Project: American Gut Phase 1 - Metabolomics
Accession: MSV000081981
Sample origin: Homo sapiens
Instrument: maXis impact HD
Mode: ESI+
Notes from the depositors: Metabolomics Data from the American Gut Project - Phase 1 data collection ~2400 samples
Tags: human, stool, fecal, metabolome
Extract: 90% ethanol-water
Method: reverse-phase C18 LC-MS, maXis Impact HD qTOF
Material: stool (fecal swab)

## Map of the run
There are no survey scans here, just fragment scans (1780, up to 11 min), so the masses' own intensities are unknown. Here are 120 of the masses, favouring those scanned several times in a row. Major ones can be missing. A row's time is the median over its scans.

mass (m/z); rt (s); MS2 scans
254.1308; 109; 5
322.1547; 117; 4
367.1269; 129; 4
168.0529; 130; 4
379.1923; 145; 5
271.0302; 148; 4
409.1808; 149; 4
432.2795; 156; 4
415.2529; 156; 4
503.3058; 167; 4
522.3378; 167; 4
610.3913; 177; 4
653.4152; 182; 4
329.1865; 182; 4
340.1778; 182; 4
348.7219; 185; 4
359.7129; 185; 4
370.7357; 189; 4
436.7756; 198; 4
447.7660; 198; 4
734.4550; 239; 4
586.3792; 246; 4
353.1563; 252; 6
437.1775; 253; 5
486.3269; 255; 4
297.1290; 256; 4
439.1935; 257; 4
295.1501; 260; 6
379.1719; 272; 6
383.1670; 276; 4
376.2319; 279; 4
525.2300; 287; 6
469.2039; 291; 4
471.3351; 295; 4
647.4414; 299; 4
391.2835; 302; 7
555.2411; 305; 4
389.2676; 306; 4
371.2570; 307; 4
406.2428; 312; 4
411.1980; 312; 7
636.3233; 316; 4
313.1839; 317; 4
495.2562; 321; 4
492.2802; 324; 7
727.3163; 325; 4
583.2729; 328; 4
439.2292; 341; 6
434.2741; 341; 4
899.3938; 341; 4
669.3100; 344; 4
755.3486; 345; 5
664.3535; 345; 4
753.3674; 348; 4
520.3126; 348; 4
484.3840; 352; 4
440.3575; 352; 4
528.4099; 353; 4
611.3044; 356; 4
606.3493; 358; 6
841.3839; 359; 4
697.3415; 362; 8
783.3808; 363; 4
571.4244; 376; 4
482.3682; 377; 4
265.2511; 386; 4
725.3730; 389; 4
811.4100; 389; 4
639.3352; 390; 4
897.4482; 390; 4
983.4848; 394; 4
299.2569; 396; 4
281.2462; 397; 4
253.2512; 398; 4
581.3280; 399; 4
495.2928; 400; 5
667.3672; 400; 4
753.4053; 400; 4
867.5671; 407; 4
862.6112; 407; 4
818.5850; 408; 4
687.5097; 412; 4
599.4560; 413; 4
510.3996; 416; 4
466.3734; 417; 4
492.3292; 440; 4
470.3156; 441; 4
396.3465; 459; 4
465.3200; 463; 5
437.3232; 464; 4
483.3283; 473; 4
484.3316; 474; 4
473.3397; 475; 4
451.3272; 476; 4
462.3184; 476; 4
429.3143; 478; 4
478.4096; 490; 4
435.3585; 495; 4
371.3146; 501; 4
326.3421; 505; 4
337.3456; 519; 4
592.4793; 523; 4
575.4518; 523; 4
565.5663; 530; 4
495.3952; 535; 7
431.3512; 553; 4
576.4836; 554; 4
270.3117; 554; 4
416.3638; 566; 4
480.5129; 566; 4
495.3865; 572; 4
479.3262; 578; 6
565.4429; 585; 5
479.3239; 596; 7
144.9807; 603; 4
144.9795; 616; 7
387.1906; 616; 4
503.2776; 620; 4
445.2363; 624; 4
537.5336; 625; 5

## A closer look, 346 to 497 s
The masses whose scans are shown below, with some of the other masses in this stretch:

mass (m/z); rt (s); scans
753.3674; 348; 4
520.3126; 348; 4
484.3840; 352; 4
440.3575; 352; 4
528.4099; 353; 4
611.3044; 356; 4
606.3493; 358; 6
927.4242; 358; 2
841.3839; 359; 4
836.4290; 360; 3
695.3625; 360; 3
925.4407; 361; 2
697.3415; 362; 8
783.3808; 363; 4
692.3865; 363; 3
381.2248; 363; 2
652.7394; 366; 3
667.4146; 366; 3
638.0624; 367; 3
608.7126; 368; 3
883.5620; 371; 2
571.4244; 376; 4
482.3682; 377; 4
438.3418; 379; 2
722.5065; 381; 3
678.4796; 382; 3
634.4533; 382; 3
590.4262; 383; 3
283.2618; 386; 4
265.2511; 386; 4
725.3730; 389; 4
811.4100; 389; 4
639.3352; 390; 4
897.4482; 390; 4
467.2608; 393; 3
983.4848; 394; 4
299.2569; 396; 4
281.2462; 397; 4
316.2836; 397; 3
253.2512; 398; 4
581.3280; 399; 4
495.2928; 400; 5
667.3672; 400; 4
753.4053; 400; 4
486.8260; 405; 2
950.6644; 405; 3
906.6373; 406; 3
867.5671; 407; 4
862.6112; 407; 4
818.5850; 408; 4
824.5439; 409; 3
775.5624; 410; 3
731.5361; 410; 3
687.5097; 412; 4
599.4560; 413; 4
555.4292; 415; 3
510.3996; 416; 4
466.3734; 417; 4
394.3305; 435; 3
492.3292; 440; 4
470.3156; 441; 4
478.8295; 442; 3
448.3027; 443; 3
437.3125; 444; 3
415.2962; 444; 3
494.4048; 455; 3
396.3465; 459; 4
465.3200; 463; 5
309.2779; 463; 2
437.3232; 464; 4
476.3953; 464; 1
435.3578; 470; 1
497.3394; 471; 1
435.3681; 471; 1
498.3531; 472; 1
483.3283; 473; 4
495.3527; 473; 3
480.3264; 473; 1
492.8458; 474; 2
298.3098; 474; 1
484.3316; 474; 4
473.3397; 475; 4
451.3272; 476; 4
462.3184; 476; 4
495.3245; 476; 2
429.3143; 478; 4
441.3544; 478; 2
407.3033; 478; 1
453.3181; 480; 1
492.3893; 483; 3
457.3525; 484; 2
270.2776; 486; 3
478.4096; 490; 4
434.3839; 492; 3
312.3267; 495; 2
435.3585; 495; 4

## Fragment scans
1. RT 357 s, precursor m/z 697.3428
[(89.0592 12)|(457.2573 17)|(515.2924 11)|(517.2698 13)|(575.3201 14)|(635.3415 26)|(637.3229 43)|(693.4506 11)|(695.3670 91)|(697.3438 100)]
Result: Tentative composition C33H54NaO14+. A better scan would help confirm this.

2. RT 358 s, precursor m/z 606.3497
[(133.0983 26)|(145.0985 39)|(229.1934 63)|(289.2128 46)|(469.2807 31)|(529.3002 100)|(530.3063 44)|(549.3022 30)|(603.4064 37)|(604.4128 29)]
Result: Tentative composition C29H52NO12+. A better scan would help confirm this.

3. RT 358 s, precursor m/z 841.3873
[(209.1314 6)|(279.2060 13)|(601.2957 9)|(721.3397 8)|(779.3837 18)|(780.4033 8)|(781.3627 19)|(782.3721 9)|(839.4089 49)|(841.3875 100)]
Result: Precursor loses C2H4O2 to 781.3627. Formula: undetermined. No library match.

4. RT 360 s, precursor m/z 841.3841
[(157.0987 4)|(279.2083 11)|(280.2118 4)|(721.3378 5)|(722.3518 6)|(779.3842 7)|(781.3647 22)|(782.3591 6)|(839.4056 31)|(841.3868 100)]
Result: Tentative composition C39H62NaO18+. This ion alone may not settle the call. Confidence 0.78.
Peak assignments: 841.3868 precursor | 779.3842 C38H60NaO15+ (CH2O3 lost) | 722.3518 C37H54O14+•

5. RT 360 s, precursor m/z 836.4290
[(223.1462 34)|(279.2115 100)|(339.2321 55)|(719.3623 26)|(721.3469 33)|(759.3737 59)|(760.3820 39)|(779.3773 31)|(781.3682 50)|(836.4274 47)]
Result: Tentative composition C39H66NO18+. A better scan would help confirm this. Confidence 0.80.
Peak assignments: 836.4274 precursor | 781.3682 C35H59NO18+• | 760.3820 C37H60O16+• | 759.3737 C37H59O16+ (C2H7NO2 lost) | 721.3469 C33H55NO16+• | 719.3623 C38H55O13+ | 339.2321 C23H31O2+ | 279.2115 C21H27+

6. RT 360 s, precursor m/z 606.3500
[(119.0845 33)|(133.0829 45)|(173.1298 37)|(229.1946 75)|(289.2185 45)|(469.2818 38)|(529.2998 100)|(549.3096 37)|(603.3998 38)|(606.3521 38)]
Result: Tentative composition C29H52NO12+. A better scan would help confirm this.

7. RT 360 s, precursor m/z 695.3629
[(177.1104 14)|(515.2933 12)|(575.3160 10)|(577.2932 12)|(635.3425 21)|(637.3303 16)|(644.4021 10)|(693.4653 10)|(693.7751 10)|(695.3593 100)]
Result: The ion is C36H55O13+. A better scan would help confirm this.

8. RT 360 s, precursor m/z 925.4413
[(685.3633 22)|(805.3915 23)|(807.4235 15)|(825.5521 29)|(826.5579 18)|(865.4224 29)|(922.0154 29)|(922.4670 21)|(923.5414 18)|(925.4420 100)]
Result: Tentative composition C44H70NaO19+. A better scan would help confirm this.

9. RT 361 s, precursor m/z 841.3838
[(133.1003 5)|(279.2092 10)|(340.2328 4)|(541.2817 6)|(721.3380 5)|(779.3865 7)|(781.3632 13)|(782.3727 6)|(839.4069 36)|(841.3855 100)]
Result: Tentative composition C39H62NaO18+. This ion alone may not settle the call. Confidence 0.78.
Peak assignments: 841.3855 precursor | 133.1003 C10H13+

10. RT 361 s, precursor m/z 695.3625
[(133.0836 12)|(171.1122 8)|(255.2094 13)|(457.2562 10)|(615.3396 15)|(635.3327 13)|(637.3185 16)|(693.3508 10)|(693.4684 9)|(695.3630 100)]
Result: The ion is C36H55O13+. A better scan would help confirm this.

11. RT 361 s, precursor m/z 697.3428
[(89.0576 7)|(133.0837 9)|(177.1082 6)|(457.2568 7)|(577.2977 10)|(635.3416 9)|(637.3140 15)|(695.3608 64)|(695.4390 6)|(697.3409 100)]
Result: Tentative composition C33H54NaO14+. A better scan would help confirm this.

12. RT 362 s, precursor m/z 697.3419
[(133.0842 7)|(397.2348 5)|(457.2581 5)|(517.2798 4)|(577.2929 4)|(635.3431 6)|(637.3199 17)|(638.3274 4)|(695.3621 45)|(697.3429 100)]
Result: Tentative composition C33H54NaO14+. A better scan would help confirm this.

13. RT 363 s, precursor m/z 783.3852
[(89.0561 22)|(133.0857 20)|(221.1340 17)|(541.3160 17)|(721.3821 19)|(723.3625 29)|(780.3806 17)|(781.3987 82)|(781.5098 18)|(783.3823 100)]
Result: Precursor loses C2H4O2 to 723.3625. Formula: undetermined. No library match.

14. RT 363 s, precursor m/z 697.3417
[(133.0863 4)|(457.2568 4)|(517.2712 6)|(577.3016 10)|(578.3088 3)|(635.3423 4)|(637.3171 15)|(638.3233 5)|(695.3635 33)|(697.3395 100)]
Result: Tentative composition C33H54NaO14+. A better scan would help confirm this.

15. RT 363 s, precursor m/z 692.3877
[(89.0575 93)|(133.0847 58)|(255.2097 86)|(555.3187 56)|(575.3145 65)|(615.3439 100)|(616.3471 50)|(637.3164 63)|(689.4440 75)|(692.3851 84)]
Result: Tentative composition C33H58NO14+. A better scan would help confirm this.

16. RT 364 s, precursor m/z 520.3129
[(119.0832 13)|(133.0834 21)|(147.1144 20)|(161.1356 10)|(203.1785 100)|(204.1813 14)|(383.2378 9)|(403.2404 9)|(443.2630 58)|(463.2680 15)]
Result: The ion is C25H46NO10+. A better scan would help confirm this. Confidence 0.92.
Peak assignments: 443.2630 C23H39O8+ (C2H7NO2 lost) | 203.1785 C15H23+

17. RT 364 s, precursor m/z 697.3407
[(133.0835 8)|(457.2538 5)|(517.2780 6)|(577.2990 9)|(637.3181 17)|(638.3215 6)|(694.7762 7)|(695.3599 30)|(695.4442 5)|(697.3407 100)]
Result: Tentative composition C33H54NaO14+. A better scan would help confirm this.

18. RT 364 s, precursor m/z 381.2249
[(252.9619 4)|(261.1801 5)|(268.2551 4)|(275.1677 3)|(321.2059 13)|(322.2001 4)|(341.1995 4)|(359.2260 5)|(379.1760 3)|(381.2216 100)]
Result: Tentative composition C19H34NaO6+. A better scan would help confirm this.

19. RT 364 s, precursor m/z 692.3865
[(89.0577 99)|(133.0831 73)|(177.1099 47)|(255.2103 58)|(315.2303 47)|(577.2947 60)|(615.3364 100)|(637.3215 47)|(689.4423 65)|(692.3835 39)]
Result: Tentative composition C33H58NO14+. A better scan would help confirm this. Some main peaks are unassigned, so the spectrum may be mixed.

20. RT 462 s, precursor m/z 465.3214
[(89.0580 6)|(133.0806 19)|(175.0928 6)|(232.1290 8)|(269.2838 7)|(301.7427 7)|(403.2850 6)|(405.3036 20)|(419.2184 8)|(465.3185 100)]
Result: Tentative composition C27H45O6+.

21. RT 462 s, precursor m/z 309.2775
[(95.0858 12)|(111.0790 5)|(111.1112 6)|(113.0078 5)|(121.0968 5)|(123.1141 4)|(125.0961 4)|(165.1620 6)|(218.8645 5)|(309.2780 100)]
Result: Tentative composition C20H37O2+. A better scan would help confirm this.

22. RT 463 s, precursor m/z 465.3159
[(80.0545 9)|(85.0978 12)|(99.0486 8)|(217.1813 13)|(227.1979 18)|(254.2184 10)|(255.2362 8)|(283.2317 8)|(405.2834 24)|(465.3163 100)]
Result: Tentative composition C25H46NaO6+. A better scan would help confirm this.

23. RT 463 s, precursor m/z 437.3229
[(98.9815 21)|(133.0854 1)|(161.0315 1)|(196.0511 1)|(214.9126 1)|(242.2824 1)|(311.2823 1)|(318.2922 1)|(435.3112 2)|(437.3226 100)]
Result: Tentative composition C24H46NaO5+. This ion alone may not settle the call.

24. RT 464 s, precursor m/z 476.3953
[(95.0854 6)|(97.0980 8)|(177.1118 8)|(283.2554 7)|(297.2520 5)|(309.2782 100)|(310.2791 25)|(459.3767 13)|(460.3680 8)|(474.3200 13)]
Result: Ion C26H54NO6+, likely [M+NH4]+ of C26H50O6; structure open. Some main peaks are unassigned, so the spectrum may be mixed.

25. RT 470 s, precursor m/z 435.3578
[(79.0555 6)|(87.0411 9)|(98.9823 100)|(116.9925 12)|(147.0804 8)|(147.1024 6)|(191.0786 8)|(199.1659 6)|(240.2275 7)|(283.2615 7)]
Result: Tentative composition C24H52O4P+. Some main peaks are unassigned, so the spectrum may be mixed.

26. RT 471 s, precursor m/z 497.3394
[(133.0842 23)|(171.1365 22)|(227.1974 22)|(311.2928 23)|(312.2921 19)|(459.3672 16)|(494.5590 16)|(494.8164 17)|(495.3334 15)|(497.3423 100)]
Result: Formula: undetermined. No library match.

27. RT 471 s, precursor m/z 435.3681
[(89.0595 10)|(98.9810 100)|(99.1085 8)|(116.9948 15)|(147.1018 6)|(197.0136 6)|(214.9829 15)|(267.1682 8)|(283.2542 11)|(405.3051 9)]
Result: Tentative composition C24H51O6+. May be an in-source fragment. Some main peaks are unassigned, so the spectrum may be mixed.

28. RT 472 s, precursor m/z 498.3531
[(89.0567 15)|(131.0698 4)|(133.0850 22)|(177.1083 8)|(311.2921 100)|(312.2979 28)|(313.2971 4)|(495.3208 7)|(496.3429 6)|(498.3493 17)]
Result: Tentative composition C24H53NO7P+. A better scan would help confirm this. Confidence 0.68.
Ranked candidates for C24H49O7P [M+NH4]+: 0.24 CCCCCCCCC=CCCCCCCCCOCCOCCOCCOP(=O)(O)O | 0.76 none of these
Peak assignments: 498.3493 precursor | 311.2921 C20H39O2+

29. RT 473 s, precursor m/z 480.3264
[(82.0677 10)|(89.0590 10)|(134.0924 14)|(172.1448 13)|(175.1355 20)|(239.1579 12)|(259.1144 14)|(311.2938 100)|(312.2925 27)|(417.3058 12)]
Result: Low-mass fragments fit 89.0590 C4H9O2+. Formula: undetermined. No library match.

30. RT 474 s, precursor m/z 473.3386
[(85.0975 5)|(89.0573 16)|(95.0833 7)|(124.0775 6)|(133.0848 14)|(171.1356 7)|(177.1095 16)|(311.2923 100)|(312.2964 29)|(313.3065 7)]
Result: [M+Na]+ of C31H46O2; a weak lead is Phylloquinone, CC(=CCC1=C(C)C(=O)c2ccccc2C1=O)CCCC(C)CCCC(C)CCCC(C)C or something close to it. A better scan would help confirm this. Confidence 0.54.
Peak assignments: 311.2923 C20H39O2+ (C11H7Na lost)

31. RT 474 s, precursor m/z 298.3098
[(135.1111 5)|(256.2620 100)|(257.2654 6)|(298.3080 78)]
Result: Ion C19H40NO+, likely [M+H]+ of C19H39NO; structure open. Confidence 0.87.
Peak assignments: 298.3080 precursor | 256.2620 C16H34NO+ (C3H6 lost)

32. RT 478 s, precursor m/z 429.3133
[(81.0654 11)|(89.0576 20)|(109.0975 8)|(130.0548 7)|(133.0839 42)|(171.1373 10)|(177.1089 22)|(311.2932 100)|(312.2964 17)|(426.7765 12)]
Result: Tentative composition C26H41N2O3+. A better scan would help confirm this.

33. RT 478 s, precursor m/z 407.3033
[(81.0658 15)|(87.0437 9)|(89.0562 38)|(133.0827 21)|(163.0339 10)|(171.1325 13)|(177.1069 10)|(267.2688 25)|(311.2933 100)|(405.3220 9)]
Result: Low-mass fragments fit 87.0437 C4H7O2+. Formula: undetermined. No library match.

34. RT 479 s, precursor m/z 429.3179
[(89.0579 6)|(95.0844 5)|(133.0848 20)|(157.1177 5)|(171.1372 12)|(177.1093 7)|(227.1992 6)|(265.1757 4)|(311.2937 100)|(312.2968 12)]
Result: Formula: undetermined. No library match.

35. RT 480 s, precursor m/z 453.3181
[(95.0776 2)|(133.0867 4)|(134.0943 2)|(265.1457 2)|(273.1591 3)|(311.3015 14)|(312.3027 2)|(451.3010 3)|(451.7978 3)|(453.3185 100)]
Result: Tentative composition C26H45O6+. A better scan would help confirm this.

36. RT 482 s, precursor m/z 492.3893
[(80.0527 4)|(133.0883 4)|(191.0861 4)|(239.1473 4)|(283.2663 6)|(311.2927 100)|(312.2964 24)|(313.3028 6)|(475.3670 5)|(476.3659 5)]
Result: Tentative composition C26H54NO7+. This ion alone may not settle the call. Confidence 0.87.
Peak assignments: 311.2927 C20H39O2+ (C6H15NO5 lost) | 239.1473 C10H23O6+

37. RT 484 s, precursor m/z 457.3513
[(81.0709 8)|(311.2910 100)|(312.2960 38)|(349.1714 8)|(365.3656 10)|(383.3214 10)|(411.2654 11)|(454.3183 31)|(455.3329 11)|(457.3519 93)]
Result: Tentative composition C26H49O6+. A better scan would help confirm this. Some main peaks are unassigned, so the spectrum may be mixed.

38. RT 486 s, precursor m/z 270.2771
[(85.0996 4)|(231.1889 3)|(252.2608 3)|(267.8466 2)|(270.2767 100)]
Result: Tentative composition C17H36NO+. A better scan would help confirm this.

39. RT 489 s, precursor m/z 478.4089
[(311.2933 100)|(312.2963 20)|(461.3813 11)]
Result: The ion is C26H56NO6+. Some main peaks are unassigned, so the spectrum may be mixed.

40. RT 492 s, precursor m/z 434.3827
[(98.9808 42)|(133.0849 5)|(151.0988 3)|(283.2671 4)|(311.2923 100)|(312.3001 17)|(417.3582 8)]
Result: The ion is C24H52NO5+. Some main peaks are unassigned, so the spectrum may be mixed.

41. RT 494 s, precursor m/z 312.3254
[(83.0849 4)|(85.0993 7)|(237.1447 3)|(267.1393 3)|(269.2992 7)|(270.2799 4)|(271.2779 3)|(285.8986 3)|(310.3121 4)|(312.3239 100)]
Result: Tentative composition C20H42NO+. A better scan would help confirm this.

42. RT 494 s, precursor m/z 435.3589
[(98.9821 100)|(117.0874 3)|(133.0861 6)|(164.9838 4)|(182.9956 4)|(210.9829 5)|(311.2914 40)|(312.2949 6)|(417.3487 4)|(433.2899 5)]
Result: The ion is C24H52O4P+. A better scan would help confirm this. Some main peaks are unassigned, so the spectrum may be mixed.

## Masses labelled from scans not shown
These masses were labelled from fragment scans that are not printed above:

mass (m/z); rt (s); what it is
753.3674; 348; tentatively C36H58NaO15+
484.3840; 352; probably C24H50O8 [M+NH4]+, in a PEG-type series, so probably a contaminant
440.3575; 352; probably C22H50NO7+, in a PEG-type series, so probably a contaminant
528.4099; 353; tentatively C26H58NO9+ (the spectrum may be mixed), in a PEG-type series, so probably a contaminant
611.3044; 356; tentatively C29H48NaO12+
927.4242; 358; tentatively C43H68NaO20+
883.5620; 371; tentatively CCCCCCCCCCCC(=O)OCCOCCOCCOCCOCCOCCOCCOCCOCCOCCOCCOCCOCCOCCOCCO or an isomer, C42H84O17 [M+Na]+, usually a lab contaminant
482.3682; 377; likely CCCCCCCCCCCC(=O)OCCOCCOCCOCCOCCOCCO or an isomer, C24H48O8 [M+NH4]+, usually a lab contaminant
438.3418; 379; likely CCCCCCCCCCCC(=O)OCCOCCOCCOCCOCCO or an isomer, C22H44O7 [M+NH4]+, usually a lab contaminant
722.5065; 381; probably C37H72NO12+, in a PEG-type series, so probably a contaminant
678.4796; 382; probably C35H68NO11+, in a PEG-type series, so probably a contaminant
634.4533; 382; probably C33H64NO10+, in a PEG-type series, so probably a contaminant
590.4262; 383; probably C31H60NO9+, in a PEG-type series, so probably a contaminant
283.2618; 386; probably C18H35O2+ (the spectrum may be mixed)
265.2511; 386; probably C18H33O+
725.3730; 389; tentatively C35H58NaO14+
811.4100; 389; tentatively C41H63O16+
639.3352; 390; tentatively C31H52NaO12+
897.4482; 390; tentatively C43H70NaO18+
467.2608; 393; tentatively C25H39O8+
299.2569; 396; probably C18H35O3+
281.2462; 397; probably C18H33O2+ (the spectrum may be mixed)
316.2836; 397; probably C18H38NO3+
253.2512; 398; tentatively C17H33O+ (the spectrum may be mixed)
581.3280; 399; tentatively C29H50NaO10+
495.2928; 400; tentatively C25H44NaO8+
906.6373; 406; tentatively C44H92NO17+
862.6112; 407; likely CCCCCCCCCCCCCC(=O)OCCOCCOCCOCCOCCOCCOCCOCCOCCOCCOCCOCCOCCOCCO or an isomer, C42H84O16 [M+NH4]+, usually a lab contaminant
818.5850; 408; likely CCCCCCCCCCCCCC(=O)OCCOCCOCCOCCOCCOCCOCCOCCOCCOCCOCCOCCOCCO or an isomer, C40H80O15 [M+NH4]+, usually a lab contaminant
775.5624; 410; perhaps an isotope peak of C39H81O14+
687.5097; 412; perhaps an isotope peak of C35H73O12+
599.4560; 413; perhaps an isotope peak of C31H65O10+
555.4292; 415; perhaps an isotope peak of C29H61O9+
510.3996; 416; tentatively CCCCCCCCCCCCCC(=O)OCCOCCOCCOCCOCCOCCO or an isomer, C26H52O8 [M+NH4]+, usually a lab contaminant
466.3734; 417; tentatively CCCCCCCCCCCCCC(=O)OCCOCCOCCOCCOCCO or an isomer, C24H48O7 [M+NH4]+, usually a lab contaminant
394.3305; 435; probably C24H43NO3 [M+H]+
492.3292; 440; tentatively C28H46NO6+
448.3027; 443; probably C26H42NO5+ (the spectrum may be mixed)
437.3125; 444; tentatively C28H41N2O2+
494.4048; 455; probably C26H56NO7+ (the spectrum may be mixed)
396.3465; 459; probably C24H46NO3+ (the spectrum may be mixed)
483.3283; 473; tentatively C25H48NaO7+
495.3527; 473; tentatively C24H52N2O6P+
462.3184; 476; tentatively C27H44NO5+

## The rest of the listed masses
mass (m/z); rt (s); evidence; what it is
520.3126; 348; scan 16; probably C25H46NO10+
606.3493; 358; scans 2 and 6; tentatively C29H52NO12+
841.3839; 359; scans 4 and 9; tentatively C39H62NaO18+
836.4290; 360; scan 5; tentatively C39H66NO18+
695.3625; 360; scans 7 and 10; probably C36H55O13+
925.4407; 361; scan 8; tentatively C44H70NaO19+
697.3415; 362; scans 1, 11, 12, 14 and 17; tentatively C33H54NaO14+
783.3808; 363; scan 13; unlabelled
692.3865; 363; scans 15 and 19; tentatively C33H58NO14+
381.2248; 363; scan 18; tentatively C19H34NaO6+
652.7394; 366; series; likely a PEG-type polymer or detergent, in a series 44.026 Da apart in neutral mass
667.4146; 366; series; likely a PEG-type polymer or detergent, in a series 44.026 Da apart in neutral mass
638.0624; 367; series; likely a PEG-type polymer or detergent, in a series 44.026 Da apart in neutral mass
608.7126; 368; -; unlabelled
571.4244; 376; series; likely a PEG-type polymer or detergent, in a series 44.026 Da apart in neutral mass
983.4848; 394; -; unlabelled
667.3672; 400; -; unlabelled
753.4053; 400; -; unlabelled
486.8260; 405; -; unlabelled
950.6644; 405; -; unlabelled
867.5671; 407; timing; probably [M+Na]+ of the molecule that gives 862.6112 (C42H84O16), usually a lab contaminant
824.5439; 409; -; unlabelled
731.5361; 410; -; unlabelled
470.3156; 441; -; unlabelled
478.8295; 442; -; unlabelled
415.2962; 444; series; likely a PEG-type polymer or detergent, in a series 44.026 Da apart in neutral mass
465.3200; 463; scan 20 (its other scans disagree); tentatively C27H45O6+
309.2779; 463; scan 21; tentatively C20H37O2+
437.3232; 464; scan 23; tentatively C24H46NaO5+
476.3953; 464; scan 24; probably C26H50O6 [M+NH4]+ (the spectrum may be mixed)
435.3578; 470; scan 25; tentatively C24H52O4P+ (the spectrum may be mixed)
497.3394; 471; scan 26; unlabelled
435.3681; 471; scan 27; tentatively C24H51O6+ (the spectrum may be mixed)
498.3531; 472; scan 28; tentatively C24H53NO7P+
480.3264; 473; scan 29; unlabelled
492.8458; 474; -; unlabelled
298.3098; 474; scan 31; probably C19H39NO [M+H]+
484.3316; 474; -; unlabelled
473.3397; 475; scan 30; tentatively Phylloquinone or an isomer, C31H46O2 [M+Na]+, though it lies in a PEG-type series
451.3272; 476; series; likely a PEG-type polymer or detergent, in a series 44.026 Da apart in neutral mass
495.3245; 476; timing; probably [M+2Na-H]+ of the molecule that gives 473.3397 (tentatively Phylloquinone or an isomer), though it lies in a PEG-type series
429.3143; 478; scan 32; tentatively C26H41N2O3+
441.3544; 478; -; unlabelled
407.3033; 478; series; likely a PEG-type polymer or detergent, in a series 44.026 Da apart in neutral mass
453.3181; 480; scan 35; tentatively C26H45O6+
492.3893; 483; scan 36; tentatively C26H54NO7+
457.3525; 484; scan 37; tentatively C26H49O6+ (the spectrum may be mixed)
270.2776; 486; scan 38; tentatively C17H36NO+
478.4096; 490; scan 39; probably C26H56NO6+ (the spectrum may be mixed)
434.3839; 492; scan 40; probably C24H52NO5+ (the spectrum may be mixed)
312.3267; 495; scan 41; tentatively C20H42NO+
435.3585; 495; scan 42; probably C24H52O4P+ (the spectrum may be mixed)

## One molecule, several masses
- At 407 s, 2 masses probably come from one molecule, likely CCCCCCCCCCCCCC(=O)OCCOCCOCCOCCOCCOCCOCCOCCOCCOCCOCCOCCOCCOCCO or an isomer (C42H84O16), usually a lab contaminant: 862.6112 [M+NH4]+ and 867.5671 [M+Na]+.
- At 475 s, 2 masses probably come from one molecule, tentatively Phylloquinone or an isomer (C31H46O2), though it lies in a PEG-type series: 473.3397 [M+Na]+ and 495.3245 [M+2Na-H]+.